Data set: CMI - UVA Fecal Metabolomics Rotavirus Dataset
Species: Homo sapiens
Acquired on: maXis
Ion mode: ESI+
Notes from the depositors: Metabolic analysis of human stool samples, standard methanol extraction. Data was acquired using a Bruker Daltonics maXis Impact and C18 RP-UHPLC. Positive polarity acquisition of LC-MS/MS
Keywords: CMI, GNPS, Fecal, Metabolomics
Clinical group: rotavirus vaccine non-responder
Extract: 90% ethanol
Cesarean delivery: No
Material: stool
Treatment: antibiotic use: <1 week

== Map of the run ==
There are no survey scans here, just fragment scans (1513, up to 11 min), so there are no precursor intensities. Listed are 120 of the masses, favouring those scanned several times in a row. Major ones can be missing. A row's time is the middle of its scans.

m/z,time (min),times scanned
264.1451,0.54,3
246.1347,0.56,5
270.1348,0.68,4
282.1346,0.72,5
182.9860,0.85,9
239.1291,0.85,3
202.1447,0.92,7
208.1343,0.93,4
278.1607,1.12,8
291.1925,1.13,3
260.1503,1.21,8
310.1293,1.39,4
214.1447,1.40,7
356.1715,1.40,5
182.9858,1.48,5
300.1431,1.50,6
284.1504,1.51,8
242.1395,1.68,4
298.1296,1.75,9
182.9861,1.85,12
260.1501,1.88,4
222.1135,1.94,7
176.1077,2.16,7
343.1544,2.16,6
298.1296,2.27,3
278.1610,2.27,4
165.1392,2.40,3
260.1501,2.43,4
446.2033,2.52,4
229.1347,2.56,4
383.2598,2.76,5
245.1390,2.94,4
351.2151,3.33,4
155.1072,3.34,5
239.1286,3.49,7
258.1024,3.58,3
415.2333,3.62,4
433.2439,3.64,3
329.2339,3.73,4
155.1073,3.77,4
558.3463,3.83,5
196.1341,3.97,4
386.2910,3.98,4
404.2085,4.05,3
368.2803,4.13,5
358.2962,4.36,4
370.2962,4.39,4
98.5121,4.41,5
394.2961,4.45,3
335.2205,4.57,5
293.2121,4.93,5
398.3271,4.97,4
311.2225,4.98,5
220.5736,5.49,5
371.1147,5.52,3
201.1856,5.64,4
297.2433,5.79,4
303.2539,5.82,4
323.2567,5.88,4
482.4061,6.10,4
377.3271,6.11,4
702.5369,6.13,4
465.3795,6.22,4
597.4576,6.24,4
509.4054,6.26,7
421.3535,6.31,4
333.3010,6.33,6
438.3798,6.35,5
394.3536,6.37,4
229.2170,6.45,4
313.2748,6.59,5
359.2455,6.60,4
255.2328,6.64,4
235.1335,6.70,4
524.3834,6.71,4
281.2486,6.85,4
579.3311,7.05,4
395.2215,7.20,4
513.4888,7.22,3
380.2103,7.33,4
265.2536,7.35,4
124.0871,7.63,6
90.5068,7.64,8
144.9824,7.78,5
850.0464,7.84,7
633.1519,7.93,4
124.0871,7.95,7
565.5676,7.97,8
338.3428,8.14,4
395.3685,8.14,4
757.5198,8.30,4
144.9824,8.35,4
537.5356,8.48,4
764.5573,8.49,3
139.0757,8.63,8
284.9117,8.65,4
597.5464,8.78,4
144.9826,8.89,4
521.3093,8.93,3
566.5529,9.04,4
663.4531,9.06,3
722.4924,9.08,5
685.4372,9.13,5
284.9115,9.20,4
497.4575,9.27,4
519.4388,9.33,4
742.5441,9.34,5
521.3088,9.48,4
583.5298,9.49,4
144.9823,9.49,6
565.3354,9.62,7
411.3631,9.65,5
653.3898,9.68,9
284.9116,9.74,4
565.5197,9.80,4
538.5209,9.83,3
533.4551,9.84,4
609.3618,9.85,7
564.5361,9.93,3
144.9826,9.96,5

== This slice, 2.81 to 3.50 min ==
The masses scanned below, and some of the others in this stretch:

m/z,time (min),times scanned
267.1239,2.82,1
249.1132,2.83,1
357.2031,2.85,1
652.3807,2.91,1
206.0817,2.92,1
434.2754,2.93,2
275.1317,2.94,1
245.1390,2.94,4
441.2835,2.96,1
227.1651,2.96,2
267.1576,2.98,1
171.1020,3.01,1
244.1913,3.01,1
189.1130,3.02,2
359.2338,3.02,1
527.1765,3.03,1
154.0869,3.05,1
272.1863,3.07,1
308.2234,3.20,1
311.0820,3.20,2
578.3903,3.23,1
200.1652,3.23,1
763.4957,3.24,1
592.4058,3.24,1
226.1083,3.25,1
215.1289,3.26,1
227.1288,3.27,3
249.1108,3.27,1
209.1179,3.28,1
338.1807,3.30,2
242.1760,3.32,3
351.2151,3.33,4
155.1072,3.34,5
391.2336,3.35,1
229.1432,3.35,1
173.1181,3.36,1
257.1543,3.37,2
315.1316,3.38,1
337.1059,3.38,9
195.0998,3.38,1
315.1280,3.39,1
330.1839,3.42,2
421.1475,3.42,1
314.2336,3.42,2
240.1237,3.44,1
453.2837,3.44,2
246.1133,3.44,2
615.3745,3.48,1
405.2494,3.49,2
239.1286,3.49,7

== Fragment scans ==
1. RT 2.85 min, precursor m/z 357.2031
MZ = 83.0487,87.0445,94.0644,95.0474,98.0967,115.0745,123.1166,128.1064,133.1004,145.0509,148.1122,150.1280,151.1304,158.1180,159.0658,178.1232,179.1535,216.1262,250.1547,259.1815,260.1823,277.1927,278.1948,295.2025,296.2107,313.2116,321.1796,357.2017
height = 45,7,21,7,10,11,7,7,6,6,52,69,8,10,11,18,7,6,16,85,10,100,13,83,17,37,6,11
Ion formula probably C17H29N2O6+. (p = 0.59).
Annotated peaks: m/z 83.0487 C5H7O+ | m/z 87.0445 C4H7O2+ | m/z 94.0644 C6H8N+ | m/z 98.0967 C6H12N+ | m/z 123.1166 C9H15+ | m/z 128.1064 C7H14NO+ | m/z 148.1122 C10H14N+ | m/z 150.1280 C10H16N+ | m/z 158.1180 C8H16NO2+ | m/z 159.0658 C7H11O4+ | m/z 178.1232 C11H16NO+ | m/z 259.1815 C16H23N2O+ | m/z 295.2025 C16H27N2O3+ loss of CH2O3 | m/z 296.2107 C16H28N2O3+• | m/z 313.2116 C16H29N2O4+ loss of CO2 | m/z 357.2017 precursor

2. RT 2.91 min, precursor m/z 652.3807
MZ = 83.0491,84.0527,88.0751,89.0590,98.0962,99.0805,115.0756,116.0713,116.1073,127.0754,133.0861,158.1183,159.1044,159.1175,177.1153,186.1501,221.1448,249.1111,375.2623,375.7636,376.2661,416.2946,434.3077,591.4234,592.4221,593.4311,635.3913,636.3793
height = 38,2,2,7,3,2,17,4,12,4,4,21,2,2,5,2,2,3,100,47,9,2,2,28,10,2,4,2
Fragments with one fitting formula: 158.1183 C8H16NO2+, 116.1073 C6H14NO+, 115.0756 C6H11O2+, 83.0491 C5H7O+. Formula: undetermined. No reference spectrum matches.

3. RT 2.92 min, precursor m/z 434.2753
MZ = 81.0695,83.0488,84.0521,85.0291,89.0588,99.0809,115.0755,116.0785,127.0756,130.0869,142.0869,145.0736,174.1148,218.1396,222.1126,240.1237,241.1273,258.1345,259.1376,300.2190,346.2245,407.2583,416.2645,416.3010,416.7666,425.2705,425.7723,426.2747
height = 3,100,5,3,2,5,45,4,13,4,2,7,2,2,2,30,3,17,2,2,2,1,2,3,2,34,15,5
Fragments with one fitting formula: 127.0756 C7H11O2+, 115.0755 C6H11O2+. Formula: undetermined. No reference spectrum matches.

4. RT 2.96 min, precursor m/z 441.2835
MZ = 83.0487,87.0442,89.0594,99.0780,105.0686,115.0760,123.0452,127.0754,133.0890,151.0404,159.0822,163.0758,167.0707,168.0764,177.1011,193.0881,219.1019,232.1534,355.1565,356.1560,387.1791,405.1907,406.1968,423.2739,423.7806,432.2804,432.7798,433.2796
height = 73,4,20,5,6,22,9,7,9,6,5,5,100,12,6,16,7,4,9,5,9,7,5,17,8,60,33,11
Fragments with one fitting formula: 167.0707 C9H11O3+, 127.0754 C7H11O2+, 115.0760 C6H11O2+, 89.0594 C4H9O2+. Formula: undetermined. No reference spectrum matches.

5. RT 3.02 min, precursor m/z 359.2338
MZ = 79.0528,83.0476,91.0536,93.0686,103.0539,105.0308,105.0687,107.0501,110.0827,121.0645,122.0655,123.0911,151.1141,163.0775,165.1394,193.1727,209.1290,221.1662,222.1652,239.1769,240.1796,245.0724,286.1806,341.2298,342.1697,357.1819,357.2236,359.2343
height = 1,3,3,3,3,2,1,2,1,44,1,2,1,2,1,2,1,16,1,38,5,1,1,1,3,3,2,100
Ion C21H31N2O3+, likely [M+H]+ of C21H30N2O3; structure open.

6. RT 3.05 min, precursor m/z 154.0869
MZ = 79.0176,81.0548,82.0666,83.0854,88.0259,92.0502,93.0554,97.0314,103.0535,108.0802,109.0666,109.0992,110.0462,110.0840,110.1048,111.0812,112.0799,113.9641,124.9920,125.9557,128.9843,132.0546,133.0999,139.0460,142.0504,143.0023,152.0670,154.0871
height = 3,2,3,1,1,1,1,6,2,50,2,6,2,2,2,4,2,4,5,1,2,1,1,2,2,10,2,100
Ion C8H12NO2+, likely [M+H]+ of C8H11NO2; structure open. (p = 0.74).
Annotated peaks: m/z 79.0176 C5H3O+ loss of C3H9NO | m/z 108.0802 C7H10N+ loss of CH2O2 | m/z 111.0812 C7H11O+ loss of HNCO | m/z 154.0871 precursor

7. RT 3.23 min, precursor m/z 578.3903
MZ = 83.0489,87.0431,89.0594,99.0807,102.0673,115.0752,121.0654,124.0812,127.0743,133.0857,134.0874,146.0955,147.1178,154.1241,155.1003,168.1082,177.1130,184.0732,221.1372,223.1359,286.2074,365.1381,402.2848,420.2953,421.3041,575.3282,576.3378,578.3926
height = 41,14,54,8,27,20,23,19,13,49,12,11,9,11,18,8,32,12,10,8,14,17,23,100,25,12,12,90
Fragments with one fitting formula: 121.0654 C8H9O+, 115.0752 C6H11O2+, 99.0807 C6H11O+, 89.0594 C4H9O2+, 83.0489 C5H7O+. Formula: undetermined. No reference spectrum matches.

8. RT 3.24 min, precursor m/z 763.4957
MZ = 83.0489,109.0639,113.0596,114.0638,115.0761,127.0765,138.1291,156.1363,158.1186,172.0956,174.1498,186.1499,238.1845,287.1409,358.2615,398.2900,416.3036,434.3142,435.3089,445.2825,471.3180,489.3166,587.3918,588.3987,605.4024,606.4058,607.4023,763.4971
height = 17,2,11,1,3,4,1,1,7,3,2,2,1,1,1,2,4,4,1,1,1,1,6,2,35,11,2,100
Fragments with one fitting formula: 115.0761 C6H11O2+, 113.0596 C6H9O2+, 83.0489 C5H7O+. Formula: undetermined. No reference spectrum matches.

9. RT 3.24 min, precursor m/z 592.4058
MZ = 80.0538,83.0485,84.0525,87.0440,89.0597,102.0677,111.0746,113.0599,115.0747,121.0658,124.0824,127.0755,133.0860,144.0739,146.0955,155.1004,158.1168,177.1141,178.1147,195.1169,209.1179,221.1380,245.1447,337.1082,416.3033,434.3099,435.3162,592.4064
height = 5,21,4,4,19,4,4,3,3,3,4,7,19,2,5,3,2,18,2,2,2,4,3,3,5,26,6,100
Ion formula probably C30H58NO10+. The call may need more than this one scan. (p = 0.57).
Annotated peaks: m/z 83.0485 C5H7O+ | m/z 87.0440 C4H7O2+ | m/z 89.0597 C4H9O2+ | m/z 113.0599 C6H9O2+ | m/z 115.0747 C6H11O2+ | m/z 121.0658 C8H9O+ | m/z 127.0755 C7H11O2+ | m/z 133.0860 C6H13O3+ | m/z 158.1168 C8H16NO2+ | m/z 195.1169 C15H15+ | m/z 209.1179 C12H17O3+ | m/z 221.1380 C10H21O5+ | m/z 592.4064 precursor

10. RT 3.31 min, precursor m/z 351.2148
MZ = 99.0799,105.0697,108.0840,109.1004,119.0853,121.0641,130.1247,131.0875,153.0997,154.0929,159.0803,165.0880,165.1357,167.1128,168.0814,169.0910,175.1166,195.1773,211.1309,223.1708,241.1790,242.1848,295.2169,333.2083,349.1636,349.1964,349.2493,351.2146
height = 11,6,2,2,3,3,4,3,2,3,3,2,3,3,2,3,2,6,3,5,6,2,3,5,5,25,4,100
Ion formula probably C18H32NaO5+. This scan alone may not settle the call.

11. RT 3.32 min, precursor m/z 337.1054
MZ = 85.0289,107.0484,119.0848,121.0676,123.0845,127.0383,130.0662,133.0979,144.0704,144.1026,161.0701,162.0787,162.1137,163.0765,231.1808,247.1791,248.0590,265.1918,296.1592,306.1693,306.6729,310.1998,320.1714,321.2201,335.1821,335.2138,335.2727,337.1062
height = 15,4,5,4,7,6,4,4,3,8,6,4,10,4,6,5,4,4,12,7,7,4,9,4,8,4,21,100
Ion formula C18H18NaO5+; adduct and structure open. This ion alone may not settle the call.

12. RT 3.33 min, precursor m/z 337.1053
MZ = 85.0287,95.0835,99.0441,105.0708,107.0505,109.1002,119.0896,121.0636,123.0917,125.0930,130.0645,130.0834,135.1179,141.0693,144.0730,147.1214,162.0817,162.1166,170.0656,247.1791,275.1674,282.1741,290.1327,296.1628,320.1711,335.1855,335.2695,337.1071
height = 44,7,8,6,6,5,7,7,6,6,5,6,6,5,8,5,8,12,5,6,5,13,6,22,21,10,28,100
Ion formula probably C18H18NaO5+. This ion alone may not settle the call.

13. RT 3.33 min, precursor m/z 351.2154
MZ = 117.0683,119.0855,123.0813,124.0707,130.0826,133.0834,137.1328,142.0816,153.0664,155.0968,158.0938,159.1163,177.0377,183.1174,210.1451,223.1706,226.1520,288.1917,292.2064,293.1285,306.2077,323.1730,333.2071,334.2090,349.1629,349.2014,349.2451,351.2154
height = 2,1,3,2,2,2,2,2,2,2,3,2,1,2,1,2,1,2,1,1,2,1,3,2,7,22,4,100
Ion formula probably C18H32NaO5+. This scan alone may not settle the call.

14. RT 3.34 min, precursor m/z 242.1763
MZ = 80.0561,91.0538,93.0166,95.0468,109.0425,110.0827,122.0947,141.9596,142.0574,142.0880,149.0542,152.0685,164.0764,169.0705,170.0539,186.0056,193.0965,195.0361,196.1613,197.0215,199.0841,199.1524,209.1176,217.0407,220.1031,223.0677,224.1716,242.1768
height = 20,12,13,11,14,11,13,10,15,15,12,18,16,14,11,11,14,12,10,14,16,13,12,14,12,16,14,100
Ion formula C13H24NO3+; adduct and structure open. This scan alone may not settle the call. Much of the strong signal is not assigned to this ion.

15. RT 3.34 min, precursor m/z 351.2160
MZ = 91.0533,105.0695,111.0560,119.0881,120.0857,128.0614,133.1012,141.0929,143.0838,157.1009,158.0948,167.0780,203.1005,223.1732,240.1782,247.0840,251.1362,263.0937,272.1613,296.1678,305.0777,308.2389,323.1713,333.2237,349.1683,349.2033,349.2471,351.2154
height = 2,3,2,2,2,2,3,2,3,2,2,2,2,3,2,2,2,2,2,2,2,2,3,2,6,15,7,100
Ion formula probably C18H32NaO5+. This scan alone may not settle the call.

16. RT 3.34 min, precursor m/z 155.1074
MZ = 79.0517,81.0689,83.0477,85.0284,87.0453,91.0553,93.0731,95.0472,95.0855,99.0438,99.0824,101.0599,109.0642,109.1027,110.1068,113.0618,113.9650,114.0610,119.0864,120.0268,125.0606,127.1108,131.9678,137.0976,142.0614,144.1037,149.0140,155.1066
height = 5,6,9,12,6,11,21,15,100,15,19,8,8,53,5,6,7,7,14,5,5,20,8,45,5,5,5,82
Ion formula C9H15O2+; adduct and structure open. This scan alone may not settle the call.

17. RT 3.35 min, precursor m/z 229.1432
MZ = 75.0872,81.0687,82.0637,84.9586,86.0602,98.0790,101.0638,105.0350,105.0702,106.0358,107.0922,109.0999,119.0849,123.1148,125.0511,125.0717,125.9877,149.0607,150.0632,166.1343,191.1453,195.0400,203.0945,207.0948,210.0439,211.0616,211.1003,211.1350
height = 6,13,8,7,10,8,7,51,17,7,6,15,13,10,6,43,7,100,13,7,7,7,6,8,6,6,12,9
Fragments with one fitting formula: 166.1343 C9H16N3+. Formula: undetermined. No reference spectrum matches.

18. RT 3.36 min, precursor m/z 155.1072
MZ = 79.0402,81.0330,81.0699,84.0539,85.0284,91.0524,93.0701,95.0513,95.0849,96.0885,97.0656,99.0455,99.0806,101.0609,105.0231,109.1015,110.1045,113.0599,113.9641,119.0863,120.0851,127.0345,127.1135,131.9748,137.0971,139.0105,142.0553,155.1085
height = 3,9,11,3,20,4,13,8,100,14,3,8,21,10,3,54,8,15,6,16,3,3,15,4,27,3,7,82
Neutral losses: H2O to 137.0971, 2 H2O to 119.0863, CH2O2 to 109.1015, C2H4O2 to 95.0849. Fragments with one fitting formula: 113.0599 C6H9O2+, 109.1015 C8H13+, 99.0806 C6H11O+, 93.0701 C7H9+, 85.0284 C4H5O2+, 81.0699 C6H9+. Formula: undetermined. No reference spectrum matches.

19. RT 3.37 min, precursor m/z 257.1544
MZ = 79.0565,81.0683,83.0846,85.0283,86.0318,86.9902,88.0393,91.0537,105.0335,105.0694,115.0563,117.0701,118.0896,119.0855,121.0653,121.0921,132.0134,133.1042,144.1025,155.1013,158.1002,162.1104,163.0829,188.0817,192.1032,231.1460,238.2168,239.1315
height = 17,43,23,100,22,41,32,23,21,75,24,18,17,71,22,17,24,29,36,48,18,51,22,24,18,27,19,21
Ion formula C17H21O2+; adduct and structure open. Much of the strong signal is not assigned to this ion.

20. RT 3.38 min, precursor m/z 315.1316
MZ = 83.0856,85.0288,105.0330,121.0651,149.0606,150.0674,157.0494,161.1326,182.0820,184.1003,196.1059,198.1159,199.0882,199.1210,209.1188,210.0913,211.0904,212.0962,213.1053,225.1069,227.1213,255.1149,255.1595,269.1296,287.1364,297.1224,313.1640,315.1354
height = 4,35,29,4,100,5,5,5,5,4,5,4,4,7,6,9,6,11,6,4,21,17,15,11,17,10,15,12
Neutral losses: CO to 287.1364. Fragments with one fitting formula: 161.1326 C12H17+, 85.0288 C4H5O2+. Formula: undetermined. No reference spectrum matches.

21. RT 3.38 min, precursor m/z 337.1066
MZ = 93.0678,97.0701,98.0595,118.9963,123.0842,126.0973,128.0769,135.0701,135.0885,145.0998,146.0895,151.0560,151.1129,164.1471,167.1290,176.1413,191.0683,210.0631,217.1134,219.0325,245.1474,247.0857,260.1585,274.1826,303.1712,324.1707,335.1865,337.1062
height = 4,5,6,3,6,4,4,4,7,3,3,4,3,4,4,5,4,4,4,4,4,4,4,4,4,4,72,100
Ion formula probably C18H18NaO5+. This ion alone may not settle the call.

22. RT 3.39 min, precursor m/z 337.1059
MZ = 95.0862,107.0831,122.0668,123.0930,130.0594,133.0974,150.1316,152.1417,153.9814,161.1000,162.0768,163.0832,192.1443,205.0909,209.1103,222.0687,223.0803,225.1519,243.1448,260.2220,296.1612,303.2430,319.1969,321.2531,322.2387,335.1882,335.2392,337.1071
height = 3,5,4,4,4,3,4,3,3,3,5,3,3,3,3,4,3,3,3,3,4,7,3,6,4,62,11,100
Ion formula probably C18H18NaO5+. This ion alone may not settle the call.

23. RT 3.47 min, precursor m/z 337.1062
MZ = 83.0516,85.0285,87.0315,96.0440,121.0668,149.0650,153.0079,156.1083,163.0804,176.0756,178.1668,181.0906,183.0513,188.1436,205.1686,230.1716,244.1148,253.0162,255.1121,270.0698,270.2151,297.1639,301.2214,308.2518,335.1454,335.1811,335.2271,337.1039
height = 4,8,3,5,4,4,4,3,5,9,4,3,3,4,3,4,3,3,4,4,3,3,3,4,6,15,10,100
Ion formula C18H18NaO5+; adduct and structure open. This ion alone may not settle the call.

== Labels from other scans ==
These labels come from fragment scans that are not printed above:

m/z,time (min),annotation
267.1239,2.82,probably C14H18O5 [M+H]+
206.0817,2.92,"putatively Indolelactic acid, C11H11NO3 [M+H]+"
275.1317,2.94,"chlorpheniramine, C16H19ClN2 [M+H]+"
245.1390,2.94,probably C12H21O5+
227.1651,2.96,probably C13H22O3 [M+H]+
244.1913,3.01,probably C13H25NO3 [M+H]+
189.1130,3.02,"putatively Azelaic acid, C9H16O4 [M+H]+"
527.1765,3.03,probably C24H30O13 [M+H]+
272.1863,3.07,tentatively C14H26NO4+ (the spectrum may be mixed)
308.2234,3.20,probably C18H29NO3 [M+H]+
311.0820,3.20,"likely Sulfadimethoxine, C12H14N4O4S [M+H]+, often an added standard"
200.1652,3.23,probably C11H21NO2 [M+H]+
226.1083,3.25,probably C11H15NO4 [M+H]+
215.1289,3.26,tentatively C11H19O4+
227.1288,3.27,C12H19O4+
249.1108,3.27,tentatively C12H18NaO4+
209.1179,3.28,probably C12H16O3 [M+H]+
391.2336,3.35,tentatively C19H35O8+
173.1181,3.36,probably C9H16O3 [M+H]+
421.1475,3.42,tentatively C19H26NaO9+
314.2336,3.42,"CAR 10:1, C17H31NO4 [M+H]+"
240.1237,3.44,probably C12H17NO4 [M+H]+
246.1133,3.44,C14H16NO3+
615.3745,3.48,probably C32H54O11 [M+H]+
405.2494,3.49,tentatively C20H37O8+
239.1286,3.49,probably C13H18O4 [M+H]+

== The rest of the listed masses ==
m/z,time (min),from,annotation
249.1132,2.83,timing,probably [M+H-H2O]+ of the molecule that gives 267.1239 (C14H18O5)
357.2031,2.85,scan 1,tentatively C17H29N2O6+
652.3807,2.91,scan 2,not assigned
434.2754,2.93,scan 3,not assigned
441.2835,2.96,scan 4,not assigned
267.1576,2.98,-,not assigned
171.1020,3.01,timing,probably [M+H-H2O]+ of the molecule that gives 189.1130 (putatively Azelaic acid)
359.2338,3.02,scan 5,probably C21H30N2O3 [M+H]+
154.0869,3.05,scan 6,probably C8H11NO2 [M+H]+
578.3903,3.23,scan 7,not assigned
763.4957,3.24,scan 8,not assigned
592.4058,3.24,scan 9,tentatively C30H58NO10+
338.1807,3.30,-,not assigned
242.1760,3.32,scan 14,probably C13H24NO3+ (the spectrum may be mixed)
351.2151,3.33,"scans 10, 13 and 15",tentatively C18H32NaO5+
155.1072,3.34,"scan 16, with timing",probably [M+H-H2O]+ of the molecule that gives 173.1181 (C9H16O3)
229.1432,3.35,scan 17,not assigned
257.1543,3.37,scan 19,probably C17H21O2+ (the spectrum may be mixed)
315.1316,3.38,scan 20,not assigned
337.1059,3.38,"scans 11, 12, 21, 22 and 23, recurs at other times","probably C18H18NaO5+ (perhaps background, or a peak's tail)"
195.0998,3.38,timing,probably [M+Na]+ of the molecule that gives 173.1181 (C9H16O3)
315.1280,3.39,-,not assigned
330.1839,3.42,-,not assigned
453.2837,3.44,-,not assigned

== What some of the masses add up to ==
- At 2.82 min, 2 masses probably come from one molecule, C14H18O5: 267.1239 [M+H]+ and 249.1132 [M+H-H2O]+.
- At 3.02 min, 2 masses probably come from one molecule, putatively Azelaic acid (C9H16O4): 189.1130 [M+H]+ and 171.1020 [M+H-H2O]+.
- At 3.36 min, 3 masses probably come from one molecule, C9H16O3: 173.1181 [M+H]+, 195.0998 [M+Na]+ and 155.1072 [M+H-H2O]+.